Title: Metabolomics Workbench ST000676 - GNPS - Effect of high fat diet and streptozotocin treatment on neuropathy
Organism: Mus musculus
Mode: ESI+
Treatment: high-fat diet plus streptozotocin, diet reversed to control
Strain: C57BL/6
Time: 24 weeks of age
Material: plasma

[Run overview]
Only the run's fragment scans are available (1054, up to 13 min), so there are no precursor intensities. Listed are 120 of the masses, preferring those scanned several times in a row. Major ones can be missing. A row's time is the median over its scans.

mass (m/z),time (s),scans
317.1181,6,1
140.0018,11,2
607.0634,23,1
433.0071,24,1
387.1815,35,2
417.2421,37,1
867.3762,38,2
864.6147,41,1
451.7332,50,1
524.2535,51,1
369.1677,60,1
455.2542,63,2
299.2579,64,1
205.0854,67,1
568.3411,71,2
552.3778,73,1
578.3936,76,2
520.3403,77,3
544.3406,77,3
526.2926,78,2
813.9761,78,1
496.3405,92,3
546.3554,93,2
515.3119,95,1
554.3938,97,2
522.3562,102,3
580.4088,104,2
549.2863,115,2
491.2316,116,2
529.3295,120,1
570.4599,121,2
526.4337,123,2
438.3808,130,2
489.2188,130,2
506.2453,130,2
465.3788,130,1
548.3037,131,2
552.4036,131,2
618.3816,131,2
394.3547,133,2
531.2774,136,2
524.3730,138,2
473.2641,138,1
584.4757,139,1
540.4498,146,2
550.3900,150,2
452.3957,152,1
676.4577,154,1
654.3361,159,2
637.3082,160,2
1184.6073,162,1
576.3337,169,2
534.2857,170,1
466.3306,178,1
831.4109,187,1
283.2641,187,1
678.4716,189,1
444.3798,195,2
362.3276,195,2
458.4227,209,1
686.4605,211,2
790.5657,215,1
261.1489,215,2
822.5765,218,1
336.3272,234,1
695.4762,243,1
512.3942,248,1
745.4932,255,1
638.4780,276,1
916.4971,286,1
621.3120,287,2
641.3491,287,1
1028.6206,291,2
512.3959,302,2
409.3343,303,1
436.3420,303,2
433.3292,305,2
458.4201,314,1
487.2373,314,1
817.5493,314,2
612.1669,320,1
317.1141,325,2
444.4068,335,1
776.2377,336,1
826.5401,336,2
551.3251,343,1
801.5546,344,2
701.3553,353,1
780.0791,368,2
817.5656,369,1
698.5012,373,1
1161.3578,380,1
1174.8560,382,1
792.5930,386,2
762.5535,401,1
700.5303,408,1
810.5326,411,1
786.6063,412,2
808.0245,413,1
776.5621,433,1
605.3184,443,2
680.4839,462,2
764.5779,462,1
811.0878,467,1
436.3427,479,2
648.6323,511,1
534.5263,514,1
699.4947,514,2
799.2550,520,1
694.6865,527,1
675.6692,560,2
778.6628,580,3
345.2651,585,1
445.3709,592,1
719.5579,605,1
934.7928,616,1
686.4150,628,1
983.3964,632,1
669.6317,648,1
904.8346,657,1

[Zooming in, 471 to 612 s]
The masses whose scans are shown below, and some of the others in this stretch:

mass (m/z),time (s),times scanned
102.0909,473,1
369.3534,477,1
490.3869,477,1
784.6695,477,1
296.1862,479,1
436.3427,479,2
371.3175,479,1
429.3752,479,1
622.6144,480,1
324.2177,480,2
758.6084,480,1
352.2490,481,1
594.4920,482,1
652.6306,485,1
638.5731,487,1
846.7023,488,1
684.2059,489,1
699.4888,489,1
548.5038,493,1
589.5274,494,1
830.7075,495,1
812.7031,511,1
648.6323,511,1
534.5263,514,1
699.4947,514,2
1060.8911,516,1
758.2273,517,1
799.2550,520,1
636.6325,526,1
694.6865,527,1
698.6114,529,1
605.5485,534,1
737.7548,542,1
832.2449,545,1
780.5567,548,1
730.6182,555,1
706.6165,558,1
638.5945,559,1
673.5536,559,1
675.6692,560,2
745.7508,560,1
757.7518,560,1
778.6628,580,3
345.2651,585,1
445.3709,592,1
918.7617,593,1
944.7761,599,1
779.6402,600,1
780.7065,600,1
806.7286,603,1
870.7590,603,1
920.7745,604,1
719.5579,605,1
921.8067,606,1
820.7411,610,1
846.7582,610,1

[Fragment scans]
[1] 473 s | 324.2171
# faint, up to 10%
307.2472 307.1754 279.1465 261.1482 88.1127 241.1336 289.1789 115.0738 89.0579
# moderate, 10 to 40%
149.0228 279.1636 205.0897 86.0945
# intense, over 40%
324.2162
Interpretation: The ion is C18H30NO4+. This scan alone may not settle the call.

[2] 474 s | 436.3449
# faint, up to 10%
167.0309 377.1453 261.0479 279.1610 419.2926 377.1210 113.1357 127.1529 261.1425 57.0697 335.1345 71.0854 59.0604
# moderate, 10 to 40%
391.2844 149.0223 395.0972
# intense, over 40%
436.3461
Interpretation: Losses from the precursor: C2H7N to 391.2844. Low-mass fragments fit 57.0697 C4H9+.

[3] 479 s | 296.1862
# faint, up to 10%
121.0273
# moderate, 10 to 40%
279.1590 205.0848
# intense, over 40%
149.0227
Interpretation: [M+NH4]+ of C16H22O4; probably Dibutyl phthalate, CCCCOC(=O)c1ccccc1C(=O)OCCCC or a near isomer. (p = 0.90). Likely class: Benzene and substituted derivatives.
Annotated peaks: 149.0227: C8H5O3+; 279.1590: C16H23O4+
Possible structures for C16H22O4 [M+NH4]+ (probability): Dibutyl phthalate, CCCCOC(=O)c1ccccc1C(=O)OCCCC (45%); Diisobutyl phthalate, CC(C)COC(=O)c1ccccc1C(=O)OCC(C)C (3%); not listed (52%)

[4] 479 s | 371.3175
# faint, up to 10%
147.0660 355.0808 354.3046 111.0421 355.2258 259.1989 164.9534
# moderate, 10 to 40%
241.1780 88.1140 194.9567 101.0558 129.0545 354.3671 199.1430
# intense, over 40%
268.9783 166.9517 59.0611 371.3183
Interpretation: Best ion formula, uncertain: C22H43O4+. This spectrum alone may not be enough to confirm it.

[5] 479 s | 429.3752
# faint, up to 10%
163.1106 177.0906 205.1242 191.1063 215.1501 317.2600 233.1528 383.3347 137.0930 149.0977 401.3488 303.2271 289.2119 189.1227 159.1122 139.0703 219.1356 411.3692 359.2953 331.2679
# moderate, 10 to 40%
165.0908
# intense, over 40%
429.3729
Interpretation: The ion is C29H49O2+. This scan alone may not settle the call. (p = 0.97).
Annotated peaks: 163.1106: C11H15O+; 165.0908: C10H13O2+; 177.0906: C11H13O2+; 191.1063: C12H15O2+; 219.1356: C14H19O2+; 233.1528: C15H21O2+; 359.2953: C24H39O2+; 429.3729: C29H49O2+ (precursor)
Possible structures for C29H48O2 [M+H]+ (probability): Cc1c(C)c2c(c(C)c1O)C=CC(C)(CCCC(C)CCCC(C)CCCC(C)C)O2 (24%); C=C(C)C(CCC(C)CCCC(C)C)CCC1(C)CCc2c(C)c(O)c(C)c(C)c2O1 (4%); not listed (72%)

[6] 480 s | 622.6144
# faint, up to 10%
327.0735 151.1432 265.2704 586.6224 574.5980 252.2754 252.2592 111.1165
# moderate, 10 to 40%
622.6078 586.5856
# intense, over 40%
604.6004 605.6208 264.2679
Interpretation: Tentatively the lipid Cer 40:1;O2 (C40H79NO3, [M+H]+). This scan alone may not settle the call. (p = 0.51).
Annotated peaks: 264.2679: C18H34N+; 604.6004: C40H78NO2+; 622.6078: C40H80NO3+ (precursor)

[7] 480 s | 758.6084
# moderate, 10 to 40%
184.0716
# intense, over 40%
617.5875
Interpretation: Best ion formula, uncertain: C43H85NO7P+. (p = 0.83). Likely class: Glycerophospholipids.
Annotated peaks: 184.0716: C5H15NO4P+; 617.5875: C41H77O3+

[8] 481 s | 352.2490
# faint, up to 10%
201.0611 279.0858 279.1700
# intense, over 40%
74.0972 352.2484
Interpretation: The ion is C20H34NO4+. This scan alone may not settle the call. (p = 0.92).
Annotated peaks: 74.0972: C4H12N+; 352.2484: C20H34NO4+ (precursor)

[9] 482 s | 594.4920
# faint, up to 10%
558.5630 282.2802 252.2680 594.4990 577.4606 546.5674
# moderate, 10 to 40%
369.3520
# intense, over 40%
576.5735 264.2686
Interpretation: Best ion formula, uncertain: C39H64NO3+. This ion alone may not settle the call. Much of the strong signal is not assigned to this ion.

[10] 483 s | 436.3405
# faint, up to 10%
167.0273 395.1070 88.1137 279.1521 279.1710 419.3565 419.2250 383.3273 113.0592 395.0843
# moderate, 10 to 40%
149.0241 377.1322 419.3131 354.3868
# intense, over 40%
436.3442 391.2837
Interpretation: C26H46NO4+; most likely C26H42O4 as [M+NH4]+. No structure assigned. This scan alone may not settle the call. (p = 0.86).
Annotated peaks: 113.0592: C6H9O2+; 149.0241: C8H5O3+; 391.2837: C24H39O4+; 419.3131: C26H43O4+; 436.3442: C26H46NO4+ (precursor)

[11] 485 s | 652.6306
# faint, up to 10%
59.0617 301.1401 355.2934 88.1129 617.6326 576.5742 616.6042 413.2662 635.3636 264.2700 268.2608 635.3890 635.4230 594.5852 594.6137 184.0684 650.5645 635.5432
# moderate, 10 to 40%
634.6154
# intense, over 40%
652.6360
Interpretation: Losses from the precursor: H2O to 634.6154. Low-mass fragments fit 88.1129 C5H14N+, 59.0617 C2H7N2+.

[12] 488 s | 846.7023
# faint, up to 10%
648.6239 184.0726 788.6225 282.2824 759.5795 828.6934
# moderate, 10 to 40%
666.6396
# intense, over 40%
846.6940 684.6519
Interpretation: C48H96NO10+; most likely C48H95NO10 as [M+H]+. No structure assigned. (p = 0.98).
Annotated peaks: 648.6239: C42H82NO3+; 666.6396: C42H84NO4+; 684.6519: C42H86NO5+; 846.6940: C48H96NO10+ (precursor)

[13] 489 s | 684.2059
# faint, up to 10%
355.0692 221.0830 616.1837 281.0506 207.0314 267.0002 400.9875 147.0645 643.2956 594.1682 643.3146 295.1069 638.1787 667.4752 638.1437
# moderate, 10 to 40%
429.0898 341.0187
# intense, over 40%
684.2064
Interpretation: Likely siloxane background ion. (p = 0.95)

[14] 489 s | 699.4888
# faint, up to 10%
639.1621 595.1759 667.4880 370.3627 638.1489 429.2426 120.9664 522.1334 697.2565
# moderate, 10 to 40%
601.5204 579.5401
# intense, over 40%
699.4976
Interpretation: C37H73NaO8P+; most likely C37H73O8P as [M+Na]+. No structure assigned.

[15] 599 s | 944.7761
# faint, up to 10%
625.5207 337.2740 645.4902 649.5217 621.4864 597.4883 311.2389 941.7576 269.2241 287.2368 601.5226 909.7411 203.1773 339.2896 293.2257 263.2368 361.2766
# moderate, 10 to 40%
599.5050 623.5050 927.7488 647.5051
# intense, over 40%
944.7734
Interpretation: [M+NH4]+ of TG 58:10, C61H98O6 (rule-based lipid annotation). Only the total of carbons and double bonds is known.
Annotated peaks: 269.2241: C20H29+; 287.2368: C20H31O+; 311.2389: C22H31O+; 337.2740: C21H37O3+; 597.4883: C39H65O4+; 599.5050: C39H67O4+; 601.5226: C39H69O4+; 621.4864: C41H65O4+; 623.5050: C41H67O4+; 625.5207: C41H69O4+; 645.4902: C43H65O4+; 647.5051: C43H67O4+; 649.5217: C43H69O4+; 927.7488: C61H99O6+; 944.7734: C61H102NO6+ (precursor)

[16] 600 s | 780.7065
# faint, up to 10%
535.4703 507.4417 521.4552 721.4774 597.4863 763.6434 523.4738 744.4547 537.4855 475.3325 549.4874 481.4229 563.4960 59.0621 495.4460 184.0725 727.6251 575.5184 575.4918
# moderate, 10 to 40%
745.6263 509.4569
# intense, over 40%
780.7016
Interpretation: [M+NH4]+ of TG 45:1, C48H90O6 (rule-based lipid annotation). Only the total of carbons and double bonds is known.
Annotated peaks: 481.4229: C30H57O4+; 507.4417: C32H59O4+; 509.4569: C32H61O4+; 521.4552: C33H61O4+; 523.4738: C33H63O4+; 535.4703: C34H63O4+; 537.4855: C34H65O4+; 549.4874: C35H65O4+; 575.5184: C34H71O6+; 780.7016: C48H94NO6+ (precursor)

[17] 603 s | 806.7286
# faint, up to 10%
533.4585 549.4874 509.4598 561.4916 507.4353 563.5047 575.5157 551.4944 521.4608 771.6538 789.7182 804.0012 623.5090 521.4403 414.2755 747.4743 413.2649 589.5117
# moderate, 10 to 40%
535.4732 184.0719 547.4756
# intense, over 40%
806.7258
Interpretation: [M+NH4]+ of TG 47:2, C50H92O6 (rule-based lipid annotation).
Annotated peaks: 509.4598: C32H61O4+; 533.4585: C34H61O4+; 535.4732: C34H63O4+; 547.4756: C35H63O4+; 549.4874: C35H65O4+; 561.4916: C36H65O4+; 563.5047: C36H67O4+; 806.7258: C50H96NO6+ (precursor)

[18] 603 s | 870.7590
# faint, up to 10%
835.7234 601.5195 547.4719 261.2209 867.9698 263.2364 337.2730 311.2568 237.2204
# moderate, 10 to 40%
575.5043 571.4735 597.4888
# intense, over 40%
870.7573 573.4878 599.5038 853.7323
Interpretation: Level 3: TG 52:5 | C55H96O6 | [M+NH4]+.
Annotated peaks: 261.2209: C18H29O+; 263.2364: C18H31O+; 547.4719: C35H63O4+; 571.4735: C37H63O4+; 573.4878: C37H65O4+; 575.5043: C37H67O4+; 597.4888: C39H65O4+; 599.5038: C39H67O4+; 601.5195: C39H69O4+; 835.7234: C55H95O5+; 853.7323: C55H97O6+; 870.7573: C55H100NO6+ (precursor)

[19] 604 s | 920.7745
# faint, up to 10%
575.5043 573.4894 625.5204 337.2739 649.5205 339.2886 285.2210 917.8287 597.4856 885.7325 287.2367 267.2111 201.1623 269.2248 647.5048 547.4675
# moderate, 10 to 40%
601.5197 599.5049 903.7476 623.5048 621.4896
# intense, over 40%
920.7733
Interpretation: Level 3: TG 56:8 | C59H98O6 | [M+NH4]+.
Annotated peaks: 201.1623: C15H21+; 267.2111: C20H27+; 285.2210: C20H29O+; 287.2367: C20H31O+; 337.2739: C21H37O3+; 339.2886: C21H39O3+; 573.4894: C37H65O4+; 575.5043: C37H67O4+; 597.4856: C39H65O4+; 599.5049: C39H67O4+; 601.5197: C39H69O4+; 621.4896: C41H65O4+; 623.5048: C41H67O4+; 625.5204: C41H69O4+; 649.5205: C43H69O4+; 885.7325: C59H97O5+; 903.7476: C59H99O6+; 920.7733: C59H102NO6+ (precursor)

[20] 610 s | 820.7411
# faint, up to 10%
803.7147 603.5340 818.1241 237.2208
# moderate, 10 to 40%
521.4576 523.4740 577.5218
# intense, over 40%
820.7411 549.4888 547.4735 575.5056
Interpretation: Level 3: TG 48:2 | C51H94O6 | [M+NH4]+.
Annotated peaks: 521.4576: C33H61O4+; 523.4740: C33H63O4+; 547.4735: C35H63O4+; 549.4888: C35H65O4+; 575.5056: C37H67O4+; 577.5218: C37H69O4+; 803.7147: C51H95O6+; 820.7411: C51H98NO6+ (precursor)

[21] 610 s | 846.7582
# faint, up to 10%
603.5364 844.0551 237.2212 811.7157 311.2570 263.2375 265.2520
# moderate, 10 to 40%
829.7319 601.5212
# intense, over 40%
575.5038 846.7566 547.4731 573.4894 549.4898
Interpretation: [M+NH4]+ of TG 50:3, C53H96O6 (rule-based lipid annotation). Only the total of carbons and double bonds is known.
Annotated peaks: 547.4731: C35H63O4+; 549.4898: C35H65O4+; 573.4894: C37H65O4+; 575.5038: C37H67O4+; 601.5212: C39H69O4+; 603.5364: C39H71O4+; 829.7319: C53H97O6+; 846.7566: C53H100NO6+ (precursor)

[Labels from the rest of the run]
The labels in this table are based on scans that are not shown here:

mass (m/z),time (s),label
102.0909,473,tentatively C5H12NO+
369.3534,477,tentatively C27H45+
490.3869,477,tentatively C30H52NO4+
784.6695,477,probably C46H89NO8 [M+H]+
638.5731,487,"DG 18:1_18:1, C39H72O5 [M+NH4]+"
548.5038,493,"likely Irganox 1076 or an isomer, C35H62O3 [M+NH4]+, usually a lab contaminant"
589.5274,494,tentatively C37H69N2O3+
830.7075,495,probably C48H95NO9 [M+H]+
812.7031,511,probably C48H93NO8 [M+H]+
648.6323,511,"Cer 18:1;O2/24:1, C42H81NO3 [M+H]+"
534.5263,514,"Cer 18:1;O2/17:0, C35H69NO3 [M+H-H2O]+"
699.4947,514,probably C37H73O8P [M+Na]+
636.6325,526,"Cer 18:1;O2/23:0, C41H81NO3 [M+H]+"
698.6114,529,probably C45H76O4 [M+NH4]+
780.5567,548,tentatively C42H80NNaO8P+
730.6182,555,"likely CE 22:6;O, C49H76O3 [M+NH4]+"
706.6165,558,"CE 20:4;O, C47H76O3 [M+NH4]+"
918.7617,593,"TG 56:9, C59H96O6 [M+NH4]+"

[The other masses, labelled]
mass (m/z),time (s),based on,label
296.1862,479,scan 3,"likely Dibutyl phthalate or an isomer, C16H22O4 [M+NH4]+, usually a lab contaminant"
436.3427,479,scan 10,probably C26H42O4 [M+NH4]+
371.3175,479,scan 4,tentatively C22H43O4+
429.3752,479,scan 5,probably C29H49O2+
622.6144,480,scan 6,"tentatively Cer 40:1;O2, C40H79NO3 [M+H]+"
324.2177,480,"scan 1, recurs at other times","probably C18H30NO4+ (perhaps background, or a peak's tail)"
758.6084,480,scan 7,tentatively C43H85NO7P+
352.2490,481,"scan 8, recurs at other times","probably C20H34NO4+ (perhaps background, or a peak's tail)"
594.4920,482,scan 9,tentatively C39H64NO3+ (the spectrum may be mixed)
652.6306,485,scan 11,unknown
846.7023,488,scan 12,probably C48H95NO10 [M+H]+
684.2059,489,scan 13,probably a siloxane background ion
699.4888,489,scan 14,probably C37H73O8P [M+Na]+
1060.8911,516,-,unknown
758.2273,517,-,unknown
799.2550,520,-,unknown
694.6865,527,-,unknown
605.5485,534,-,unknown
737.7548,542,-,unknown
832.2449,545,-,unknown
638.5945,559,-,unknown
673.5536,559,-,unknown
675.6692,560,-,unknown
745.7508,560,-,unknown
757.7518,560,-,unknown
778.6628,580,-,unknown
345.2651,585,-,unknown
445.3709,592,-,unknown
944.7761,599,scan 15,"TG 58:10, C61H98O6 [M+NH4]+"
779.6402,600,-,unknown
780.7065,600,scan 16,"TG 45:1, C48H90O6 [M+NH4]+"
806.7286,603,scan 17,"TG 47:2, C50H92O6 [M+NH4]+"
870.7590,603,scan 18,"TG 52:5, C55H96O6 [M+NH4]+"
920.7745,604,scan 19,"TG 56:8, C59H98O6 [M+NH4]+"
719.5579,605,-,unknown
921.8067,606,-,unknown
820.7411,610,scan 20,"TG 48:2, C51H94O6 [M+NH4]+"
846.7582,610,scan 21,"TG 50:3, C53H96O6 [M+NH4]+"